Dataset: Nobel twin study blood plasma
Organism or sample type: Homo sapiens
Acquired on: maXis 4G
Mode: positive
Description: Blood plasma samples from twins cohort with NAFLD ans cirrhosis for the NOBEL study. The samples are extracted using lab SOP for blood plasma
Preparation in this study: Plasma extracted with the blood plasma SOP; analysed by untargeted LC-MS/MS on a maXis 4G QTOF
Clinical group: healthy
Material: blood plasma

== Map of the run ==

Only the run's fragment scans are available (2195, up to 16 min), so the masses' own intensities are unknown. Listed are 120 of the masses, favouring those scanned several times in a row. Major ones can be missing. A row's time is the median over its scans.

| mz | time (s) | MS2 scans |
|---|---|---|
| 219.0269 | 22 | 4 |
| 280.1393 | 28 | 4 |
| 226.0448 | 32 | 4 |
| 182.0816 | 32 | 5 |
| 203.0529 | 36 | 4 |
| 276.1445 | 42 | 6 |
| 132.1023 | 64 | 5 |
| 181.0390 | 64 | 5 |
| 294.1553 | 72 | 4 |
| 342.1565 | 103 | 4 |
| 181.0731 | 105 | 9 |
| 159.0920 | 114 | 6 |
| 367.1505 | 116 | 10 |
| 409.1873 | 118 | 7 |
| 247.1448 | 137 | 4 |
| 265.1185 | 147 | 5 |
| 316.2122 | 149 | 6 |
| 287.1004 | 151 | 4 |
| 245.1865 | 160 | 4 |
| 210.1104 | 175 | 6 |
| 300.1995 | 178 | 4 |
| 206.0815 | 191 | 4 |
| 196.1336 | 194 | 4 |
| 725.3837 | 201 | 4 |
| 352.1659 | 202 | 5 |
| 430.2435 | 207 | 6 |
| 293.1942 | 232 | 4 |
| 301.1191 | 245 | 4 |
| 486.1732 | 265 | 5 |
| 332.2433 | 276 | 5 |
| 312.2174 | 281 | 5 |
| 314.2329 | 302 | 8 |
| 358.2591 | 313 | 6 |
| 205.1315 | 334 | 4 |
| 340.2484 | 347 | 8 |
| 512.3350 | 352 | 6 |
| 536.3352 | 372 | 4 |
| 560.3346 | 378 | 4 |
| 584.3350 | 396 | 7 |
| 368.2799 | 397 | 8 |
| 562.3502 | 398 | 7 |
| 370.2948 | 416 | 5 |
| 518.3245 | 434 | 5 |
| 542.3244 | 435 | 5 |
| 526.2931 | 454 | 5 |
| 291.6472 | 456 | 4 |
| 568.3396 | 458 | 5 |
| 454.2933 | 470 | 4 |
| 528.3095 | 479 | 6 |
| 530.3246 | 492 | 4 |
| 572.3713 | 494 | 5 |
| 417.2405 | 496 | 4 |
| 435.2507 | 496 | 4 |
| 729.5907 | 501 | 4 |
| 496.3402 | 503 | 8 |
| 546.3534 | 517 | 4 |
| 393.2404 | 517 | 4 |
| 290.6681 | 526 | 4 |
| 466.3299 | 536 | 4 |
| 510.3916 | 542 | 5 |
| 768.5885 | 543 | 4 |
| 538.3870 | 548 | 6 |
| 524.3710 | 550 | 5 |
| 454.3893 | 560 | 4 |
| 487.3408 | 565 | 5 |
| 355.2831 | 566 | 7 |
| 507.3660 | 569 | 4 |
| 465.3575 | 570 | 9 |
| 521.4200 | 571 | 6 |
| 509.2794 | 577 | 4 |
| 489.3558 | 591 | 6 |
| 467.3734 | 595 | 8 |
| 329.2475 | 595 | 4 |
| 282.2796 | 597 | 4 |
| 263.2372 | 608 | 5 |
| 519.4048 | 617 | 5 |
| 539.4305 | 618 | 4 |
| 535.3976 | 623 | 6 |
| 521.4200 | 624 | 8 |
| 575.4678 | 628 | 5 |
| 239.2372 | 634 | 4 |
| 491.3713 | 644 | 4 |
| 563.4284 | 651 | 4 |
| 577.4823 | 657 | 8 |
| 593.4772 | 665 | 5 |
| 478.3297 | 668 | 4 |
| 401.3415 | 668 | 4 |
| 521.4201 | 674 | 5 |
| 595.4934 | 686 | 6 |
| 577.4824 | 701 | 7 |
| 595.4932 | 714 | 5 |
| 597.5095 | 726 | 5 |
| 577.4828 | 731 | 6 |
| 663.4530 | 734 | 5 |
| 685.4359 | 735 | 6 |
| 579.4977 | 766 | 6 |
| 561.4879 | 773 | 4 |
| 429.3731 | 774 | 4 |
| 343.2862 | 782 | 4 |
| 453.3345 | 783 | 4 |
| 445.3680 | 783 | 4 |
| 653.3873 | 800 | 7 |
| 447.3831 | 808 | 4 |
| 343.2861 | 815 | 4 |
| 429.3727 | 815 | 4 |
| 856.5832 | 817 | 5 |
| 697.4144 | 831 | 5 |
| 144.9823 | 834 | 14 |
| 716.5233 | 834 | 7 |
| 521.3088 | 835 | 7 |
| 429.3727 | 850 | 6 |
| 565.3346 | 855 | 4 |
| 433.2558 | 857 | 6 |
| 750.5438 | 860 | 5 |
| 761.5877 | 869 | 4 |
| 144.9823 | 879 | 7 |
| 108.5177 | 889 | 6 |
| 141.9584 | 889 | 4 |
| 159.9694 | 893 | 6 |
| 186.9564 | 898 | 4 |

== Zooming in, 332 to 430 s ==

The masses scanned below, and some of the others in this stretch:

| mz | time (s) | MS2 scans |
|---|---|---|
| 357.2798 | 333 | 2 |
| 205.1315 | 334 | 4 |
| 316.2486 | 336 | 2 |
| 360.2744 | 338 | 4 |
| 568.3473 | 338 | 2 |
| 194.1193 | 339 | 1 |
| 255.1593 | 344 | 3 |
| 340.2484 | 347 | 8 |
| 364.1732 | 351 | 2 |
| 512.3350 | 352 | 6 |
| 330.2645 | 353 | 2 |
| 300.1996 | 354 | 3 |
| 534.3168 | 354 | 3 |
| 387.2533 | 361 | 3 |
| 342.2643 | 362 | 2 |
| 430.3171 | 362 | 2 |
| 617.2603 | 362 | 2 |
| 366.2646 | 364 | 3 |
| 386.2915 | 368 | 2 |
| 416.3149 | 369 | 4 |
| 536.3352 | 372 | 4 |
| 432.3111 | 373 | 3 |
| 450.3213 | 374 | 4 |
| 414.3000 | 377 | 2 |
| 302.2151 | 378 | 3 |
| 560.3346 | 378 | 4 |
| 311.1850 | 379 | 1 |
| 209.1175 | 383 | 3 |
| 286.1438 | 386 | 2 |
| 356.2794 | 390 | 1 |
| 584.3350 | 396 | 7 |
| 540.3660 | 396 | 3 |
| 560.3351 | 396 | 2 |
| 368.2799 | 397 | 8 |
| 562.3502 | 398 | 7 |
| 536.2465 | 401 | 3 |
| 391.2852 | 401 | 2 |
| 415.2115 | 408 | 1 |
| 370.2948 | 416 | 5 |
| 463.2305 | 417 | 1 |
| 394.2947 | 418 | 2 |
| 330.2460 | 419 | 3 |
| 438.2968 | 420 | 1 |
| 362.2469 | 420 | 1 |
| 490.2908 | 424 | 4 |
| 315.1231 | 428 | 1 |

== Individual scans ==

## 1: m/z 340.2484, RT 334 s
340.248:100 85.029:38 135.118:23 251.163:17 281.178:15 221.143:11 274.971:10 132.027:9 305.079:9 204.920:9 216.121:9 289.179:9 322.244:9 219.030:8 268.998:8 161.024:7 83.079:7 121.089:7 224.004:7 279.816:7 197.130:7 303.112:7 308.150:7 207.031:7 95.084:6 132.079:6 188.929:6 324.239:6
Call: Best ion formula, uncertain: C19H34NO4+.

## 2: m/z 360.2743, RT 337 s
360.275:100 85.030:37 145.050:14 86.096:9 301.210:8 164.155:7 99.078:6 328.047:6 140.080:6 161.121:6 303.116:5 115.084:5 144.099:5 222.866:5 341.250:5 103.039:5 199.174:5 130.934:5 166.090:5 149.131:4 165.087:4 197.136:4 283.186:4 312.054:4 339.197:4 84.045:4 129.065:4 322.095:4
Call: Best ion formula, uncertain: C19H38NO5+.

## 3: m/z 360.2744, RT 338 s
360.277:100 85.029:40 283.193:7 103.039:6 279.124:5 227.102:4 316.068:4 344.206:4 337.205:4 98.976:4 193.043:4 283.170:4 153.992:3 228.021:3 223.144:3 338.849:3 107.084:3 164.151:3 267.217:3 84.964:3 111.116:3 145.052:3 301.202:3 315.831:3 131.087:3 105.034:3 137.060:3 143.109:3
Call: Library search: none. No formula scored well. By mass alone: 111.116 C8H15+, 103.039 C4H7O3+, 85.029 C4H5O2+.

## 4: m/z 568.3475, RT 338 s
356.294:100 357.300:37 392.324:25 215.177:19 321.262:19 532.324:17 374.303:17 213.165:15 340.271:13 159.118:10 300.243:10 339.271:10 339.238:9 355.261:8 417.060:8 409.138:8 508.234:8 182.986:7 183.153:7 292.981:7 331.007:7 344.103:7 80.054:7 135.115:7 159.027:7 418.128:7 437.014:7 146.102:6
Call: Likely formula C30H49NO9 ([M+H]+, ion C30H50NO9+). Confidence 0.76. Likely class: Steroids and steroid derivatives.
Annotated peaks:
  159.118 C12H15+
  213.165 C16H21+
  339.238 C16H35O7+
  356.294 C24H38NO+
Chance of each structure for C30H49NO9 [M+H]+:
  CC(CCC(N)=O)C1CCC2C3CCC4CC(OC5OC(C(=O)O)C(O)C(O)C5O)CCC4(C)C3CC(O)C12C (in silico) 0.11
  something else 0.89

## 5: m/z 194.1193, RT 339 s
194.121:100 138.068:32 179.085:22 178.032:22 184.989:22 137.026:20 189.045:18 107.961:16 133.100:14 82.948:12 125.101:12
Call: Likely inorganic or metal-containing ion. This scan alone may not settle the call. Confidence 0.75.

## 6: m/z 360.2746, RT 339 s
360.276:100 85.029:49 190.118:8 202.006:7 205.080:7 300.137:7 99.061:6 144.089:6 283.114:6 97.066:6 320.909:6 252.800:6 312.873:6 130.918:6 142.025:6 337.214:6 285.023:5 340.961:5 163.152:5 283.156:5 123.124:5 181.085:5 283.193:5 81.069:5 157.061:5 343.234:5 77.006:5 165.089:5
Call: Best ion formula, uncertain: C19H38NO5+. This scan alone may not settle the call.

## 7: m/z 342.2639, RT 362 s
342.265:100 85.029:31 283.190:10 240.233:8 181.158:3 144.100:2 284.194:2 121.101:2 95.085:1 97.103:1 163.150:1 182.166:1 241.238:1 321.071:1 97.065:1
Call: Ion formula C19H36NO4+; adduct and structure open. Confidence 1.00. Likely class: Fatty Acyls.
Annotated peaks:
  85.029 C4H5O2+
  95.085 C7H11+
  121.101 C9H13+
  181.158 C12H21O+ loss of C7H15NO3
  240.233 C15H30NO+ loss of C4H6O3
  283.190 C16H27O4+ loss of C3H9N
  342.265 precursor

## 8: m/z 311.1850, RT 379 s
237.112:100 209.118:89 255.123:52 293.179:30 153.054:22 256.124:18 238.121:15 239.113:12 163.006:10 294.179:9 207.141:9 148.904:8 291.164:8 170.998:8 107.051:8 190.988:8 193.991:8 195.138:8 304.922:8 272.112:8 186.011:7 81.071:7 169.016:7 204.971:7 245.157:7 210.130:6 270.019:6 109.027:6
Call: Best ion formula, uncertain: C17H27O5+. Confidence 0.55.
Annotated peaks:
  153.054 C8H9O3+ loss of C9H18O2
  195.138 C12H19O2+ loss of C5H8O3
  209.118 C12H17O3+ loss of C5H10O2
  237.112 C13H17O4+ loss of C4H10O
  255.123 C13H19O5+ loss of C4H8

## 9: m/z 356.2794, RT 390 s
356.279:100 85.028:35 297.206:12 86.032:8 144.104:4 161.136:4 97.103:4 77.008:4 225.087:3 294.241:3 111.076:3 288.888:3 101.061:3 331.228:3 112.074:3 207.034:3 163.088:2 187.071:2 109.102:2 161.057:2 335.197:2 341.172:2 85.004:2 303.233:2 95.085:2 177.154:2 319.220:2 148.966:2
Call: Ion formula C20H38NO4+; adduct and structure open. Confidence 0.98. Likely class: Fatty Acyls.
Annotated peaks:
  85.028 C4H5O2+
  95.085 C7H11+
  109.102 C8H13+
  297.206 C17H29O4+ loss of C3H9N
  303.233 C20H31O2+ loss of 2 H2O + NH3
  356.279 precursor

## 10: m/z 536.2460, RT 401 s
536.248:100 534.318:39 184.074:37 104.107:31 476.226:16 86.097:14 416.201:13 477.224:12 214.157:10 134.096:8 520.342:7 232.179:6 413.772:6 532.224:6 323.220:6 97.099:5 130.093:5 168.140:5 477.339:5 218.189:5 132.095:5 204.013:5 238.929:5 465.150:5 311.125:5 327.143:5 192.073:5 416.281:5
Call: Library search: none. No formula scored well. Losses from the precursor: C2H4O2 to 476.226. By mass alone: 134.096 C9H12N+, 104.107 C5H14NO+, 86.097 C5H12N+.

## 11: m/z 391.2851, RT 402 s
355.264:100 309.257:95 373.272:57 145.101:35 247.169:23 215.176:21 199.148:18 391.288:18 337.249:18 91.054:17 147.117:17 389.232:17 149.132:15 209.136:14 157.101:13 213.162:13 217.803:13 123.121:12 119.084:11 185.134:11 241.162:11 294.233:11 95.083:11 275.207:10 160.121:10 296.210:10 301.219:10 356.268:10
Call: Ion formula C24H39O4+; adduct and structure open. Confidence 1.00. Likely class: Steroids and steroid derivatives.
Annotated peaks:
  91.054 C7H7+
  145.101 C11H13+
  147.117 C11H15+
  149.132 C11H17+
  157.101 C12H13+
  199.148 C15H19+ loss of C9H20O4
  247.169 C16H23O2+ loss of C8H16O2
  294.233 C22H30+•
  309.257 C23H33+
  355.264 C24H35O2+ loss of 2 H2O
  391.288 precursor

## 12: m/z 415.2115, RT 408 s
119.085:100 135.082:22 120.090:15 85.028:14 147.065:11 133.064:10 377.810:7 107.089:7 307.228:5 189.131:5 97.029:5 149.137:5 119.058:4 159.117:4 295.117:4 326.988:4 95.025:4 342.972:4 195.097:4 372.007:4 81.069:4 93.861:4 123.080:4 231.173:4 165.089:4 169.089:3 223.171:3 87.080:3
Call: Ion formula C24H31O6+; adduct and structure open. Confidence 0.99.
Annotated peaks:
  85.028 C4H5O2+
  97.029 C5H5O2+
  119.085 C9H11+
  133.064 C9H9O+
  147.065 C6H11O4+
  159.117 C12H15+
Chance of each structure for C24H30O6 [M+H]+:
  Austinoneol, C=C1C2(C)CC3=C(C)C4(C=CC(=O)OC4(C)C)CCC3(C)C1(C(=O)OC)C(=O)C2O 0.15
  something else 0.85

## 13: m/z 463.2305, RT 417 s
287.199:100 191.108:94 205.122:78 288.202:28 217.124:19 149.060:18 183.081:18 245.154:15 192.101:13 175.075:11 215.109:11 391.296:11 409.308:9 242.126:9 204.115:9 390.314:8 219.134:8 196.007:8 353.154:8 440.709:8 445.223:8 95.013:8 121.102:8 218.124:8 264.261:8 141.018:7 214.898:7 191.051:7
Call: Best ion formula, uncertain: C25H35O8+. This scan alone may not settle the call. Confidence 0.89.
Annotated peaks:
  95.013 C5H3O2+
  121.102 C9H13+
  141.018 C6H5O4+
  149.060 C9H9O2+
  175.075 C11H11O2+
  183.081 C13H11O+
  191.108 C12H15O2+
  205.122 C13H17O2+
  245.154 C16H21O2+
  445.223 C25H33O7+ loss of H2O

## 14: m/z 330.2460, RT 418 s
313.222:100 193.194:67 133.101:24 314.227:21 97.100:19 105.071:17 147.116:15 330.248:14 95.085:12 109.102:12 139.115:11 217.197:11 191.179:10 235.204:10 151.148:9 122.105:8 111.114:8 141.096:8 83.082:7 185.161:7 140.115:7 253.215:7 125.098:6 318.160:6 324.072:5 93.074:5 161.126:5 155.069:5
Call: Best ion formula, uncertain: C18H36NO2S+. This scan alone may not settle the call.

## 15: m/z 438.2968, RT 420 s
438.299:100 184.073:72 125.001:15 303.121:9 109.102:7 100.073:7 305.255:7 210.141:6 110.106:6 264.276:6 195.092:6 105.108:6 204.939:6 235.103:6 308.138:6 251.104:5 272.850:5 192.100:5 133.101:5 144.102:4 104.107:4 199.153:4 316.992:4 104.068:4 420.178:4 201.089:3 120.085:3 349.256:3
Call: Best ion formula, uncertain: C21H45NO6P+. This scan alone may not settle the call. Confidence 0.77.
Annotated peaks:
  104.107 C5H14NO+
  109.102 C8H13+
  125.001 C2H6O4P+
  133.101 C10H13+
  144.102 C7H14NO2+
  184.073 C5H15NO4P+
  201.089 C6H18O5P+
  251.104 C10H20O5P+ loss of C11H25NO
  438.299 precursor

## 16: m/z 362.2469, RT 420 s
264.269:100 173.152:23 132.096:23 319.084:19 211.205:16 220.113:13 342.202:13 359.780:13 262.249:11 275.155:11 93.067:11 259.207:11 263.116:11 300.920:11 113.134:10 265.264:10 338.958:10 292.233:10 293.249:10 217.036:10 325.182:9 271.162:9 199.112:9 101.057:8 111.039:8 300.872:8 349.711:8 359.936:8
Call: A weak lead: SPBP 18:1;O2, C18H38NO5P, [M+H-H2O]+.

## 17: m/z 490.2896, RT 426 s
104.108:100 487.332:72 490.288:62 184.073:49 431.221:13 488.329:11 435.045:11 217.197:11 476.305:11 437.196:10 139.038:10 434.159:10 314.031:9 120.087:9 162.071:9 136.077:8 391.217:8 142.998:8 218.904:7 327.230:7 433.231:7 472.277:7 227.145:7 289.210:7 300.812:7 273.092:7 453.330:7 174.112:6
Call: A weak lead: LPC 14:0, C22H46NO7P, [M+Na]+. Confidence 0.56.
Annotated peaks:
  104.108 C5H14NO+
  174.112 C8H16NO3+
  490.288 precursor

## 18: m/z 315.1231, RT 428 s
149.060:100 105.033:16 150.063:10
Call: [M+H]+ of C18H18O5, probably Diethylene glycol dibenzoate, O=C(OCCOCCOC(=O)c1ccccc1)c1ccccc1. Confidence 0.84.
Annotated peaks:
  105.033 C7H5O+ benzoyl
  149.060 C9H9O2+ loss of C9H10O3
Chance of each structure for C18H18O5 [M+H]+:
  Diethylene glycol dibenzoate, O=C(OCCOCCOC(=O)c1ccccc1)c1ccccc1 0.84
  something else 0.16

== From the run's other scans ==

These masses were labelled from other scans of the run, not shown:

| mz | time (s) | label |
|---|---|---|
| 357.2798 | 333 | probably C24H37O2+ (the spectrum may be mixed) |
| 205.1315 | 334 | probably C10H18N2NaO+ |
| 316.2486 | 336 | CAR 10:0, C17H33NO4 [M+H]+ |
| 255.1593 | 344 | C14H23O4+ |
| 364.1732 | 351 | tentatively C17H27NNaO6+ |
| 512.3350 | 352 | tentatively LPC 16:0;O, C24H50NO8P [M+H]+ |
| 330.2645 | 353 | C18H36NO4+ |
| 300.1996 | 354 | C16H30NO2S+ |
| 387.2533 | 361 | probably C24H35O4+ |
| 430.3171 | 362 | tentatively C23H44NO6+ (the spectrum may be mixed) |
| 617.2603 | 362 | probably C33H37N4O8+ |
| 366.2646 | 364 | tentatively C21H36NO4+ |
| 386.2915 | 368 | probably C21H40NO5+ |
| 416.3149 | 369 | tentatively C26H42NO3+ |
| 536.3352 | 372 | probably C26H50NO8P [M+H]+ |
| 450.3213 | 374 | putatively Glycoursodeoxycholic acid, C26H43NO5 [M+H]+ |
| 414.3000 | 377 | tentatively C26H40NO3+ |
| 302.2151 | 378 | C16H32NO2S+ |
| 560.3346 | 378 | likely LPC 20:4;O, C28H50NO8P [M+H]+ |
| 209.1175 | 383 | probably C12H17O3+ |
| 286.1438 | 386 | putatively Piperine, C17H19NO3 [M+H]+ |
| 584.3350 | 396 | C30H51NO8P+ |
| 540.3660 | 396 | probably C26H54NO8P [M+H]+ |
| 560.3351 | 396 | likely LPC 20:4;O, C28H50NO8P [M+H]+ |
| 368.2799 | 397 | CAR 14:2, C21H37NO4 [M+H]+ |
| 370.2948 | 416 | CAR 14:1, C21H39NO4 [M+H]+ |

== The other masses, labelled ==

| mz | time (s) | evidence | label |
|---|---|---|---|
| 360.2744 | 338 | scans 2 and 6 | tentatively C19H38NO5+ |
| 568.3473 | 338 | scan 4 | probably C30H49NO9 [M+H]+ |
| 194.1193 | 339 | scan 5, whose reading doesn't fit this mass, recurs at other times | no label (perhaps background, or a peak's tail) |
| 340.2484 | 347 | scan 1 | tentatively C19H34NO4+ |
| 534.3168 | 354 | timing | probably [M+Na]+ of the molecule that gives 512.3350 (tentatively LPC 16:0;O) |
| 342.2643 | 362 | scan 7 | C19H36NO4+ |
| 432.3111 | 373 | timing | probably [M+H-H2O]+ of the molecule that gives 450.3213 (putatively Glycoursodeoxycholic acid) |
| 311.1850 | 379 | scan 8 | tentatively C17H27O5+ |
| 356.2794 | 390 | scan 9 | C20H38NO4+ |
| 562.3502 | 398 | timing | probably [M+Na]+ of the molecule that gives 540.3660 (C26H54NO8P) |
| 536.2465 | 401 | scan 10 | no label |
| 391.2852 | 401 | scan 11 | C24H39O4+ |
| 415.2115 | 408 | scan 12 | C24H31O6+ |
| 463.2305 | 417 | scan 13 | tentatively C25H35O8+ |
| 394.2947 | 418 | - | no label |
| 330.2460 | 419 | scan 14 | tentatively C18H36NO2S+ |
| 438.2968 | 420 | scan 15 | tentatively C21H45NO6P+ |
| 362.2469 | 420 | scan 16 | tentatively SPBP 18:1;O2, C18H38NO5P [M+H-H2O]+ |
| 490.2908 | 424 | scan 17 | tentatively LPC 14:0, C22H46NO7P [M+Na]+ |
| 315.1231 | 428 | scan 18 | likely Diethylene glycol dibenzoate, C18H18O5 [M+H]+, usually a lab contaminant |

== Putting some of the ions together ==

- At 352 s, 2 masses probably come from one molecule, tentatively LPC 16:0;O (C24H50NO8P): 512.3350 [M+H]+ and 534.3168 [M+Na]+.
- At 374 s, 2 masses probably come from one molecule, putatively Glycoursodeoxycholic acid (C26H43NO5): 450.3213 [M+H]+ and 432.3111 [M+H-H2O]+.
- At 396 s, 2 masses probably come from one molecule, C26H54NO8P: 540.3660 [M+H]+ and 562.3502 [M+Na]+.